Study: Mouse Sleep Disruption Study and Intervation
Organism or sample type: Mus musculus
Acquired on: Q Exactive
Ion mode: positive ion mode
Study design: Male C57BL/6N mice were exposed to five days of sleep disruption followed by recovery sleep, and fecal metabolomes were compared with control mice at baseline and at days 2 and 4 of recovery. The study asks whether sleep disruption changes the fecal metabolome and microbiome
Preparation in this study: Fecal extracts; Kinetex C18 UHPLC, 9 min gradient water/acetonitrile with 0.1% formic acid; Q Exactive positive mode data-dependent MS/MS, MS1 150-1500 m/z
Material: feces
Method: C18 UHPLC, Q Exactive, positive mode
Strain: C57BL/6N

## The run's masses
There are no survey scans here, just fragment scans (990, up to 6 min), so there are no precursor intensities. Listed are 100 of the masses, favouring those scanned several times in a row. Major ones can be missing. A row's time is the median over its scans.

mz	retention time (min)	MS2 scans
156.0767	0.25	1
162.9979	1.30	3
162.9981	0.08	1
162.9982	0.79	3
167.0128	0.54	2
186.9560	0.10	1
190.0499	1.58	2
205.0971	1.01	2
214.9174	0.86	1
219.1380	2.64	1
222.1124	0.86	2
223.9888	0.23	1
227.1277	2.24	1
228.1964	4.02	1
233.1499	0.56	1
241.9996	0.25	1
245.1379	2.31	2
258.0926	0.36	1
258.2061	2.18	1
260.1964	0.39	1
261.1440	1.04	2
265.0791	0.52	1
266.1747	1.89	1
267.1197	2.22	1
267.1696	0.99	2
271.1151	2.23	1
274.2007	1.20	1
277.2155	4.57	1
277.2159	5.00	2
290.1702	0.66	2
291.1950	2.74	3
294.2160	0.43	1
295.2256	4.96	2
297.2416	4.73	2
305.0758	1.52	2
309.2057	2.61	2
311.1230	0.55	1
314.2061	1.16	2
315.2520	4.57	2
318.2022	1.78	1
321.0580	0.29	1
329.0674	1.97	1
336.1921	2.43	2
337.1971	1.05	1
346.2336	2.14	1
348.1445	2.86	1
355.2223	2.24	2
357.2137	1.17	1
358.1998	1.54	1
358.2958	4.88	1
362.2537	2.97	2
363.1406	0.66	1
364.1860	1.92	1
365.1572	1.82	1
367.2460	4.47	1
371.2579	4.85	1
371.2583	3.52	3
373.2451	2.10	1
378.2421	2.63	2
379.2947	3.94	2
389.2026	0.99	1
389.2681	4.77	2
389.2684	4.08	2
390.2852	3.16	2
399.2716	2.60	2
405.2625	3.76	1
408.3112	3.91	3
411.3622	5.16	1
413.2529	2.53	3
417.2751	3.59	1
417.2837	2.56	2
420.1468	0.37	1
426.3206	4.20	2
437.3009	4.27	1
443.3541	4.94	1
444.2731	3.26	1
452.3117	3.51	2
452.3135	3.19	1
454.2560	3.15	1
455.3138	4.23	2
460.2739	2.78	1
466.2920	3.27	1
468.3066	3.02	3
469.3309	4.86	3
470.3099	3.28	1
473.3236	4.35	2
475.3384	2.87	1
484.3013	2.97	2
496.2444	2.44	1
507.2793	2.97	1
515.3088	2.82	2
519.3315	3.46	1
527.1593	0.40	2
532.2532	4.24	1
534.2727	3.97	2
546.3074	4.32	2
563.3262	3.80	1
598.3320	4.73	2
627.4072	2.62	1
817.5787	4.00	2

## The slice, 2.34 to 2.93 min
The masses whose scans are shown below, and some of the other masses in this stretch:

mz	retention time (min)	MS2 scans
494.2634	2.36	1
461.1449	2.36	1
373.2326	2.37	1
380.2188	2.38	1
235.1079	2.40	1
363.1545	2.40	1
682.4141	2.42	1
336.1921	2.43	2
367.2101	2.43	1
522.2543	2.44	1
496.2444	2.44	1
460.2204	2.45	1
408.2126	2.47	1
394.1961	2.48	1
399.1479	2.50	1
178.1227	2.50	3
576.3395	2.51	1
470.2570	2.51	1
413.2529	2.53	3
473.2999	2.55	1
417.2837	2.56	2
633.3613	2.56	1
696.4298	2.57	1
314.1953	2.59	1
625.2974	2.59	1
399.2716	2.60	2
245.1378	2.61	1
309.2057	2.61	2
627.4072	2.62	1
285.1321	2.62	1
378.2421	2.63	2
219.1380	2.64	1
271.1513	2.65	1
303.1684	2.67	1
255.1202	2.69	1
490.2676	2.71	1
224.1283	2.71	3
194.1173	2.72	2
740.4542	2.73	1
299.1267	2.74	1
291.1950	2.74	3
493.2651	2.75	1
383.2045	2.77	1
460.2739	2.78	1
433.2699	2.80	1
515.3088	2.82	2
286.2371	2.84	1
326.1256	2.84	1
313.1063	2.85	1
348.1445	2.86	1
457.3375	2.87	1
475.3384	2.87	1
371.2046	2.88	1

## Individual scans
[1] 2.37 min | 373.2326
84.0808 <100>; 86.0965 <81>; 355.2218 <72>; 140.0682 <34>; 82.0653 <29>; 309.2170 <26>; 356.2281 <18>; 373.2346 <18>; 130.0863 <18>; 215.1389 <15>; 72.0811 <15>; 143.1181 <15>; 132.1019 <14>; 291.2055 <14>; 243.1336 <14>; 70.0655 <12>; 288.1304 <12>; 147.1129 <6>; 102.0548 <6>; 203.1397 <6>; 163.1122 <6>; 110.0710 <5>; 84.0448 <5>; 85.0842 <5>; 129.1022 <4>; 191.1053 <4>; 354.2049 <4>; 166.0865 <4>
Ion formula probably C18H33N2O6+. Confidence 0.68.
Assigned peaks: 70.0655 C4H8N+; 72.0811 C4H10N+; 82.0653 C5H8N+; 84.0448 C4H6NO+; 84.0808 C5H10N+; 86.0965 C5H12N+; 102.0548 C4H8NO2+; 129.1022 C6H13N2O+; 130.0863 C6H12NO2+; 132.1019 C6H14NO2+; 143.1181 C7H15N2O+; 147.1129 C6H15N2O2+; 163.1122 C11H15O+; 166.0865 C9H12NO2+; 203.1397 C9H19N2O3+; 215.1389 C10H19N2O3+; 243.1336 C11H19N2O4+; 288.1304 C12H20N2O6+•; 291.2055 C17H27N2O2+; 309.2170 C17H29N2O3+; 355.2218 C18H31N2O5+; 373.2346 C18H33N2O6+ precursor

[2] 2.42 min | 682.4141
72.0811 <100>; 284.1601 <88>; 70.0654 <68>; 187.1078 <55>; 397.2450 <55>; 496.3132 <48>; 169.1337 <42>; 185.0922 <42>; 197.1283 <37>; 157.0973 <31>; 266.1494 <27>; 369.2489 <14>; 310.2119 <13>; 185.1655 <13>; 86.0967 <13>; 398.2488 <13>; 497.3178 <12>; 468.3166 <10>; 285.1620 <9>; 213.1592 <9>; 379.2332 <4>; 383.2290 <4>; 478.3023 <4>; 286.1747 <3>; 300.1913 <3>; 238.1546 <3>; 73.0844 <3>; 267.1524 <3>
Ion C32H56N7O9+, likely [M+H]+ of C32H55N7O9; structure open. Confidence 0.98. Likely class: Polypeptides.
Assigned peaks: 70.0654 C4H8N+; 72.0811 C4H10N+; 86.0967 C5H12N+; 157.0973 C7H13N2O2+; 169.1337 C9H17N2O+; 185.0922 C8H13N2O3+; 185.1655 C10H21N2O+; 187.1078 C8H15N2O3+; 197.1283 C10H17N2O2+; 213.1592 C11H21N2O2+; 266.1494 C13H20N3O3+; 310.2119 C16H28N3O3+; 496.3132 C24H42N5O6+

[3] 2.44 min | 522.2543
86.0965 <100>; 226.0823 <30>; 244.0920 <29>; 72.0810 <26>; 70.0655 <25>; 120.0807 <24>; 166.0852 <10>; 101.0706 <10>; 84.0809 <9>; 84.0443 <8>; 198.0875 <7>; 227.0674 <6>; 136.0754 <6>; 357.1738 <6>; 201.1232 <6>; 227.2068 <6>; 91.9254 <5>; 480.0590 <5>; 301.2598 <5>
Ion C24H36N5O8+, likely [M+H]+ of C24H35N5O8; structure open. Confidence 0.98. Likely class: Polypeptides.
Assigned peaks: 70.0655 C4H8N+; 72.0810 C4H10N+; 84.0443 C4H6NO+; 84.0809 C5H10N+; 86.0965 C5H12N+; 101.0706 C4H9N2O+; 120.0807 C8H10N+; 136.0754 C8H10NO+; 198.0875 C8H12N3O3+; 201.1232 C9H17N2O3+; 226.0823 C9H12N3O4+; 227.0674 C9H11N2O5+; 244.0920 C9H14N3O5+
Structure candidates for C24H35N5O8 [M+H]+, most likely first: CCC(C)C(NC(=O)C(CC(=O)O)NC(=O)C(N)CCC(N)=O)C(=O)NC(Cc1ccccc1)C(=O)O (in silico), p=0.13; none of these, p=0.87

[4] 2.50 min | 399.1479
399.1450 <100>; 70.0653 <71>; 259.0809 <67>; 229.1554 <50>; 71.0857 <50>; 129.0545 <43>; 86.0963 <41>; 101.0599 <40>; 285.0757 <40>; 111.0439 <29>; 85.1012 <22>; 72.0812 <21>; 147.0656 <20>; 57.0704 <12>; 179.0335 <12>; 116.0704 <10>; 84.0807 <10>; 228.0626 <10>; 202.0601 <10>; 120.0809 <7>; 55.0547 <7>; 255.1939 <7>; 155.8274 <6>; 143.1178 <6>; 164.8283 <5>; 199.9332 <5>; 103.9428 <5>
Small ions: 120.0809 C8H10N+, 116.0704 C5H10NO2+, 86.0963 C5H12N+, 85.1012 C6H13+, 84.0807 C5H10N+, 72.0812 C4H10N+, 71.0857 C5H11+, 70.0653 C4H8N+, 57.0704 C4H9+, 55.0547 C4H7+. Commonly read as 86.0963 (leucine or isoleucine immonium), 70.0653 (proline immonium), though other structures fit. Tentative formulas, best first: C20H23N4O3S+ 0.44. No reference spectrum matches.

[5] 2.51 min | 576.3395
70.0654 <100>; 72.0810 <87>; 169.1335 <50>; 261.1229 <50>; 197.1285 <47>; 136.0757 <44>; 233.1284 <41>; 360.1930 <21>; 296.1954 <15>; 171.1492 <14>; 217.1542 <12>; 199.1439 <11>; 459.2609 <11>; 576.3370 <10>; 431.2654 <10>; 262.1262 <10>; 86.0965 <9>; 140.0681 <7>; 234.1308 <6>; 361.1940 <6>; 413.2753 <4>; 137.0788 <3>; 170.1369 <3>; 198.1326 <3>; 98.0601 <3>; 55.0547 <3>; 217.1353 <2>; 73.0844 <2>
Ion C29H46N5O7+, likely [M+H]+ of C29H45N5O7; structure open. Confidence 0.97. Likely class: Polypeptides.
Assigned peaks: 70.0654 C4H8N+; 72.0810 C4H10N+; 86.0965 C5H12N+; 136.0757 C8H10NO+; 169.1335 C9H17N2O+; 171.1492 C9H19N2O+; 197.1285 C10H17N2O2+; 199.1439 C10H19N2O2+; 217.1542 C10H21N2O3+; 233.1284 C13H17N2O2+; 261.1229 C14H17N2O3+; 296.1954 C15H26N3O3+; 431.2654 C23H35N4O4+; 459.2609 C24H35N4O5+; 576.3370 C29H46N5O7+ precursor
Structure candidates for C29H45N5O7 [M+H]+, most likely first: CC(C)C(NC(=O)C(NC(=O)C(NC(=O)C1CCCN1C(=O)C(N)Cc1ccc(O)cc1)C(C)C)C(C)C)C(=O)O (in silico), p=0.22; none of these, p=0.78

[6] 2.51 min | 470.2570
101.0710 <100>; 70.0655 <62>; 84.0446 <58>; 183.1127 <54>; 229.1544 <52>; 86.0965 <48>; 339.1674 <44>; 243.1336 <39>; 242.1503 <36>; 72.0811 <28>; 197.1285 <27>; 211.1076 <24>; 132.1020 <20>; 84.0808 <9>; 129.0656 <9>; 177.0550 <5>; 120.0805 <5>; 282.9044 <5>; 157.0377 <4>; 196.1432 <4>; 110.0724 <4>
Ion C21H36N5O7+, likely [M+H]+ of C21H35N5O7; structure open. Confidence 0.95. Likely class: Polypeptides.
Assigned peaks: 70.0655 C4H8N+; 72.0811 C4H10N+; 84.0446 C4H6NO+; 84.0808 C5H10N+; 86.0965 C5H12N+; 101.0710 C4H9N2O+; 120.0805 C8H10N+; 129.0656 C5H9N2O2+; 132.1020 C6H14NO2+; 177.0550 C10H9O3+; 183.1127 C9H15N2O2+; 196.1432 C10H18N3O+; 197.1285 C10H17N2O2+; 211.1076 C10H15N2O3+; 229.1544 C11H21N2O3+; 242.1503 C11H20N3O3+; 243.1336 C11H19N2O4+; 339.1674 C15H23N4O5+

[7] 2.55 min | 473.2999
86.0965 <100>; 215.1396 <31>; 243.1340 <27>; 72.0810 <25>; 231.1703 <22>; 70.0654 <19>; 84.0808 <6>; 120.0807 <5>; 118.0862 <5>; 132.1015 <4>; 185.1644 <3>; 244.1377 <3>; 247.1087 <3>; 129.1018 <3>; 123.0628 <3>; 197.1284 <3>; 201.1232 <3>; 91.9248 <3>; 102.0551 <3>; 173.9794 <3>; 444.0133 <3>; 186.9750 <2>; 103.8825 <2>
Ion formula C22H41N4O7+; adduct and structure open. Confidence 1.00.
Assigned peaks: 70.0654 C4H8N+; 72.0810 C4H10N+; 84.0808 C5H10N+; 86.0965 C5H12N+; 118.0862 C5H12NO2+; 120.0807 C8H10N+; 132.1015 C6H14NO2+; 215.1396 C10H19N2O3+; 231.1703 C11H23N2O3+; 243.1340 C11H19N2O4+

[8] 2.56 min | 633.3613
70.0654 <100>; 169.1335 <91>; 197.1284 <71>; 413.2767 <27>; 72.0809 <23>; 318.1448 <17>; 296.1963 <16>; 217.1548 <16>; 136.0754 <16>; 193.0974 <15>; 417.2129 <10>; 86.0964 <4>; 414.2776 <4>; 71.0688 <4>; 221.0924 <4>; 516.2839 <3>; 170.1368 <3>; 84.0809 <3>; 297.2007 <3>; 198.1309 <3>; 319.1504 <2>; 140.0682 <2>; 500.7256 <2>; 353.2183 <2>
Ion C31H49N6O8+, likely [M+H]+ of C31H48N6O8; structure open. Confidence 0.95. Likely class: Polypeptides.
Assigned peaks: 70.0654 C4H8N+; 72.0809 C4H10N+; 86.0964 C5H12N+; 136.0754 C8H10NO+; 169.1335 C9H17N2O+; 193.0974 C10H13N2O2+; 197.1284 C10H17N2O2+; 217.1548 C10H21N2O3+; 296.1963 C15H26N3O3+; 318.1448 C16H20N3O4+; 413.2767 C20H37N4O5+; 417.2129 C21H29N4O5+
Structure candidates for C31H48N6O8 [M+H]+, most likely first: CC(C)C(NC(=O)C(NC(=O)C(NC(=O)C1CCCN1C(=O)C(Cc1ccc(O)cc1)NC(=O)CN)C(C)C)C(C)C)C(=O)O (in silico), p=0.22; none of these, p=0.78

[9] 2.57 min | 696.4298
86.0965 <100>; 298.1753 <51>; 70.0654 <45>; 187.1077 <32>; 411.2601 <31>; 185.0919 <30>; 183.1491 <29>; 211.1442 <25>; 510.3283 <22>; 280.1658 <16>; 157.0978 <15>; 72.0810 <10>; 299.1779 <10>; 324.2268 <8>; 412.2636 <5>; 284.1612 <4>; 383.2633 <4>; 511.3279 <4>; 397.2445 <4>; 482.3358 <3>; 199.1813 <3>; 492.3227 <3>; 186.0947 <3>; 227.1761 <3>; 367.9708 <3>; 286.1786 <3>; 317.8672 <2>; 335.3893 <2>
Ion C33H58N7O9+, likely [M+H]+ of C33H57N7O9; structure open. Confidence 0.99. Likely class: Polypeptides.
Assigned peaks: 70.0654 C4H8N+; 72.0810 C4H10N+; 86.0965 C5H12N+; 157.0978 C7H13N2O2+; 183.1491 C10H19N2O+; 185.0919 C8H13N2O3+; 187.1077 C8H15N2O3+; 211.1442 C11H19N2O2+; 280.1658 C14H22N3O3+; 298.1753 C14H24N3O4+; 510.3283 C25H44N5O6+

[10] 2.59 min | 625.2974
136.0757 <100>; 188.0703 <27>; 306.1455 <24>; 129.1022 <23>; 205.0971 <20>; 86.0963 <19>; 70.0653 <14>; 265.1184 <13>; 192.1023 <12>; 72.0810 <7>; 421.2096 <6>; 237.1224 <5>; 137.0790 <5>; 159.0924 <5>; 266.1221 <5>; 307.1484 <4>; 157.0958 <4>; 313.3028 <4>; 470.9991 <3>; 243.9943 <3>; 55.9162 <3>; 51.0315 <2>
Ion formula probably C31H41N6O8+. Confidence 0.82.
Assigned peaks: 70.0653 C4H8N+; 72.0810 C4H10N+; 86.0963 C5H12N+; 129.1022 C6H13N2O+; 136.0757 C8H10NO+; 159.0924 C10H11N2+; 188.0703 C11H10NO2+; 192.1023 C11H14NO2+; 205.0971 C11H13N2O2+; 237.1224 C12H17N2O3+; 306.1455 C15H20N3O4+

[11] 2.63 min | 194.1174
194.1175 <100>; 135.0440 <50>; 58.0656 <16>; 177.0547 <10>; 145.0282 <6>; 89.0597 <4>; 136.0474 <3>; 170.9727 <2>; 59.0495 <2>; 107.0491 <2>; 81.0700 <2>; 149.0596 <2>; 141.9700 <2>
Ion formula C11H16NO2+; adduct and structure open. Confidence 1.00.
Assigned peaks: 58.0656 C3H8N+; 59.0495 C3H7O+; 135.0440 C8H7O2+; 194.1175 C11H16NO2+ precursor
Structure candidates for C11H16NO2 [M]+, most likely first: (4-carboxyphenyl)methyl-trimethylazanium, C[N+](C)(C)Cc1ccc(C(=O)O)cc1, p=0.15; none of these, p=0.85

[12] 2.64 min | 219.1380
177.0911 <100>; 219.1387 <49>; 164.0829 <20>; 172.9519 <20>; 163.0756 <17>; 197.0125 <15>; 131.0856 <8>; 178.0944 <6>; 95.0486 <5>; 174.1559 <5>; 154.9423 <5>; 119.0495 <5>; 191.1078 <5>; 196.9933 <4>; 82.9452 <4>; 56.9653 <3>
Ion formula probably C14H19O2+. Confidence 0.68.
Assigned peaks: 95.0486 C6H7O+; 119.0495 C8H7O+; 131.0856 C10H11+; 163.0756 C10H11O2+; 164.0829 C10H12O2+•; 177.0911 C11H13O2+; 191.1078 C12H15O2+; 219.1387 C14H19O2+ precursor
Structure candidates for C14H18O2 [M+H]+, most likely first: 2,2,7,7-tetramethyl-3,6-dihydrofuro[3,2-g][1]benzofuran, CC1(C)Cc2ccc3c(c2O1)OC(C)(C)C3, p=0.11; 2,2-dimethyl-7-(2-methylprop-2-enoxy)-3H-1-benzofuran, C=C(C)COc1cccc2c1OC(C)(C)C2, p=0.07; none of these, p=0.82

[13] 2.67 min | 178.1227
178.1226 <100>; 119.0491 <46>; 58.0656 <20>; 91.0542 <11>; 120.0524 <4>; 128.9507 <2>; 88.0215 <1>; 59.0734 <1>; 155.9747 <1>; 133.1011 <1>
Ion formula C11H16NO+; adduct and structure open. Confidence 1.00. Likely class: Benzene and substituted derivatives.
Assigned peaks: 58.0656 C3H8N+; 91.0542 C7H7+; 119.0491 C8H7O+; 178.1226 C11H16NO+ precursor
Structure candidates for C11H16NO [M]+, most likely first: (3-formylphenyl)methyl-trimethylazanium, C[N+](C)(C)Cc1cccc(C=O)c1, p=0.34; (2-formylphenyl)methyl-trimethylazanium, C[N+](C)(C)Cc1ccccc1C=O, p=0.27; trimethyl(phenacyl)azanium, C[N+](C)(C)CC(=O)c1ccccc1, p=0.16; (4-formylphenyl)methyl-trimethylazanium, C[N+](C)(C)Cc1ccc(C=O)cc1, p=0.04; none of these, p=0.19

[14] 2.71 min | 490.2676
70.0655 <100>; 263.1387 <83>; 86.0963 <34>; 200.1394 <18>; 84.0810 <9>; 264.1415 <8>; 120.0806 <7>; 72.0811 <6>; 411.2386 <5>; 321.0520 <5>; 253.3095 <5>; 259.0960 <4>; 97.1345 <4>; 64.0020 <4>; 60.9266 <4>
Ion C24H36N5O6+, likely [M+H]+ of C24H35N5O6; structure open. Confidence 0.95.
Assigned peaks: 70.0655 C4H8N+; 72.0811 C4H10N+; 84.0810 C5H10N+; 86.0963 C5H12N+; 120.0806 C8H10N+; 200.1394 C9H18N3O2+; 263.1387 C14H19N2O3+; 411.2386 C23H31N4O3+
Structure candidates for C24H35N5O6 [M+H]+, most likely first: CCC(C)C(NC(=O)C(N)CC(N)=O)C(=O)N1CCCC1C(=O)NC(Cc1ccccc1)C(=O)O (in silico), p=0.17; none of these, p=0.83

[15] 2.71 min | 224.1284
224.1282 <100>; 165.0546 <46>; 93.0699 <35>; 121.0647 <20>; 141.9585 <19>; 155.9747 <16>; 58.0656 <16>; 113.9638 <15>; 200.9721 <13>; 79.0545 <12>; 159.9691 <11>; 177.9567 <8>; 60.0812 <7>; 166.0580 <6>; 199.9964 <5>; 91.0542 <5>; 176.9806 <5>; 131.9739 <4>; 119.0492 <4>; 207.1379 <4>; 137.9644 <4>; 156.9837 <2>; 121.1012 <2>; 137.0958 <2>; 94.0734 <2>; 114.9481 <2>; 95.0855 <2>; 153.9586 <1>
Ion formula C12H18NO3+; adduct and structure open. Confidence 1.00.
Assigned peaks: 58.0656 C3H8N+; 60.0812 C3H10N+; 79.0545 C6H7+; 91.0542 C7H7+; 93.0699 C7H9+; 119.0492 C8H7O+; 121.0647 C8H9O+; 121.1012 C9H13+; 165.0546 C9H9O3+; 224.1282 C12H18NO3+ precursor

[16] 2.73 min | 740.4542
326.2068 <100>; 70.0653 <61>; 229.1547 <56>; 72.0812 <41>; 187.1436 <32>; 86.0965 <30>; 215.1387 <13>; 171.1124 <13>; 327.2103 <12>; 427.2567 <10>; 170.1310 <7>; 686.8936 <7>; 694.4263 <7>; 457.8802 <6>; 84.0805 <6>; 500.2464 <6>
Small ions: 86.0965 C5H12N+, 84.0805 C5H10N+, 72.0812 C4H10N+, 70.0653 C4H8N+. Commonly read as 86.0965 (leucine or isoleucine immonium), 70.0653 (proline immonium), though other structures fit. Formula: undetermined. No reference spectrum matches.

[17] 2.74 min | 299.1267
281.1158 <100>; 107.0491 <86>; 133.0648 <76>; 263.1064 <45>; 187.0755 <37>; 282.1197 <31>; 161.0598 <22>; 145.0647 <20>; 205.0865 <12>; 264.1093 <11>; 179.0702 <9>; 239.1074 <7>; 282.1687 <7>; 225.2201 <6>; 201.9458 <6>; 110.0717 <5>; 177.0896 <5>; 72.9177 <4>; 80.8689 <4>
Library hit: Enterolactone; C18H18O4; [M+H]+; O=C1OCC(Cc2cccc(O)c2)C1Cc1cccc(O)c1. Stereochemistry is not determined. (Lignans, neolignans and related compounds > Furanoid lignans).
Assigned peaks: 107.0491 C7H7O+ (piece *Cc1cccc(O)c1); 133.0648 C9H9O+; 145.0647 C10H9O+; 161.0598 C10H9O2+; 179.0702 C10H11O3+; 187.0755 C12H11O2+; 205.0865 C12H13O3+; 239.1074 C16H15O2+; 263.1064 C18H15O2+; 281.1158 C18H17O3+

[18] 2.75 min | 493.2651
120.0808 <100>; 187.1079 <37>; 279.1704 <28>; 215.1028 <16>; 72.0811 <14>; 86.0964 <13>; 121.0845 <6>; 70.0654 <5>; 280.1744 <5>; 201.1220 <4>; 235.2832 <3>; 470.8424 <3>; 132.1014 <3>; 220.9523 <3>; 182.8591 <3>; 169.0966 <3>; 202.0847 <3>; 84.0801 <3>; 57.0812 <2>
Ion C24H37N4O7+, likely [M+H]+ of C24H36N4O7; structure open. Confidence 0.99. Likely class: Polypeptides.
Assigned peaks: 70.0654 C4H8N+; 72.0811 C4H10N+; 86.0964 C5H12N+; 120.0808 C8H10N+; 187.1079 C8H15N2O3+; 215.1028 C9H15N2O4+; 279.1704 C15H23N2O3+

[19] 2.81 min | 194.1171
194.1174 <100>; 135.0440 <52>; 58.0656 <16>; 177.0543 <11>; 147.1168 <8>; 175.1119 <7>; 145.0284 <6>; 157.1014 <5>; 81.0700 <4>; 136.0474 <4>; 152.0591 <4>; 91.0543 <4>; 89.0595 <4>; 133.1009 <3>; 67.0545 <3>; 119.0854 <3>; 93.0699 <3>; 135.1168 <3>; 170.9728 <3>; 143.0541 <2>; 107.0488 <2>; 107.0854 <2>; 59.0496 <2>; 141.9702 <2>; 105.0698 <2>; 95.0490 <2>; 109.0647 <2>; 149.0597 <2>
Ion formula C11H16NO2+; adduct and structure open. Confidence 1.00.
Assigned peaks: 58.0656 C3H8N+; 59.0496 C3H7O+; 67.0545 C5H7+; 81.0700 C6H9+; 91.0543 C7H7+; 93.0699 C7H9+; 107.0488 C7H7O+; 107.0854 C8H11+; 119.0854 C9H11+; 133.1009 C10H13+; 135.0440 C8H7O2+; 135.1168 C10H15+; 194.1174 C11H16NO2+ precursor
Structure candidates for C11H16NO2 [M]+, most likely first: (4-carboxyphenyl)methyl-trimethylazanium, C[N+](C)(C)Cc1ccc(C(=O)O)cc1, p=0.15; none of these, p=0.85

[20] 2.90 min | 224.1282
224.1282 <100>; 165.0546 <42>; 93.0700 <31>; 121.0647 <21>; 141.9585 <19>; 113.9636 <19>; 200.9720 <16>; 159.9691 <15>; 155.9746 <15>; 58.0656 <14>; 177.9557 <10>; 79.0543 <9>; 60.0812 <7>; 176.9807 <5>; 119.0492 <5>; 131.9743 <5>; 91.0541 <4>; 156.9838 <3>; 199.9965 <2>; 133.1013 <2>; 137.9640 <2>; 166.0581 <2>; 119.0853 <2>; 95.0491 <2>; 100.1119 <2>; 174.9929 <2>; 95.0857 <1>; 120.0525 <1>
Ion formula C12H18NO3+; adduct and structure open. Confidence 1.00.
Assigned peaks: 58.0656 C3H8N+; 60.0812 C3H10N+; 79.0543 C6H7+; 91.0541 C7H7+; 93.0700 C7H9+; 95.0491 C6H7O+; 119.0492 C8H7O+; 119.0853 C9H11+; 121.0647 C8H9O+; 133.1013 C10H13+; 165.0546 C9H9O3+; 224.1282 C12H18NO3+ precursor

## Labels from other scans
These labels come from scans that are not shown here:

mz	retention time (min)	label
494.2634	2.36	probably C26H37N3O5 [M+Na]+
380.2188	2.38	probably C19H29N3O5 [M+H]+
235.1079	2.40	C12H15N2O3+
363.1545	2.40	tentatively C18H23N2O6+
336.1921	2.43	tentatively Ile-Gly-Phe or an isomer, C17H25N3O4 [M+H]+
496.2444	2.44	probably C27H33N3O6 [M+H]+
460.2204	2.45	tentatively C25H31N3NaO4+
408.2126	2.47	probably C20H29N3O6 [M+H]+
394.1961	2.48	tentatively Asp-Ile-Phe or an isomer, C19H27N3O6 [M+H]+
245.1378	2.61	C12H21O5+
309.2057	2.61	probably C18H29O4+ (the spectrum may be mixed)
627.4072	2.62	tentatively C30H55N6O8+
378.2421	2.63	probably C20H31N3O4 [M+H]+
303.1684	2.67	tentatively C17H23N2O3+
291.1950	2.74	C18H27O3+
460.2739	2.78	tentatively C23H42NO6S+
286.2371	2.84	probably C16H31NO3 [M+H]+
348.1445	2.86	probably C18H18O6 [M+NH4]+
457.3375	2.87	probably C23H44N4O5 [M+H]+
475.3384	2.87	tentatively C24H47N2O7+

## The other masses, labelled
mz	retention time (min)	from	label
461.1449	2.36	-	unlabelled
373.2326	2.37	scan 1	tentatively C18H33N2O6+
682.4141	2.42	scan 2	probably C32H55N7O9 [M+H]+
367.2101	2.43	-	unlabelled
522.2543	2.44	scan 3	probably C24H35N5O8 [M+H]+
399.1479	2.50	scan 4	unlabelled
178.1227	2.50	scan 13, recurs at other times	C11H16NO+ (perhaps background, or a peak's tail)
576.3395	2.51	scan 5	probably C29H45N5O7 [M+H]+
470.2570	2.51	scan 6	probably C21H35N5O7 [M+H]+
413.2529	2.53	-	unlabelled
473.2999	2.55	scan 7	C22H41N4O7+
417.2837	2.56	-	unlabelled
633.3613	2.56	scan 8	probably C31H48N6O8 [M+H]+
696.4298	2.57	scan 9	probably C33H57N7O9 [M+H]+
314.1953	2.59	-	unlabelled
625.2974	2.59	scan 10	tentatively C31H41N6O8+
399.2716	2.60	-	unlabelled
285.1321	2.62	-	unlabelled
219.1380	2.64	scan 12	tentatively C14H19O2+
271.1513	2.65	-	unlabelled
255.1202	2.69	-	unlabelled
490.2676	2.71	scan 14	probably C24H35N5O6 [M+H]+
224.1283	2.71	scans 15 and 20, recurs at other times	C12H18NO3+ (perhaps background, or a peak's tail)
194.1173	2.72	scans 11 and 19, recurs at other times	C11H16NO2+ (perhaps background, or a peak's tail)
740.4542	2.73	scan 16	unlabelled
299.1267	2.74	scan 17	putatively Enterolactone, C18H18O4 [M+H]+
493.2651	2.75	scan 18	probably C24H36N4O7 [M+H]+
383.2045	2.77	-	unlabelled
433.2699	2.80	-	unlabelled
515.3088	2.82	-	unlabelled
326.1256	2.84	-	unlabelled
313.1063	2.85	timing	probably [M+H-H2O]+ of the molecule that gives 348.1445 (C18H18O6)
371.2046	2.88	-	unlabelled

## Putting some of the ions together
- At 2.86 min, 2 masses probably come from one molecule, C18H18O6: 348.1445 [M+NH4]+ and 313.1063 [M+H-H2O]+.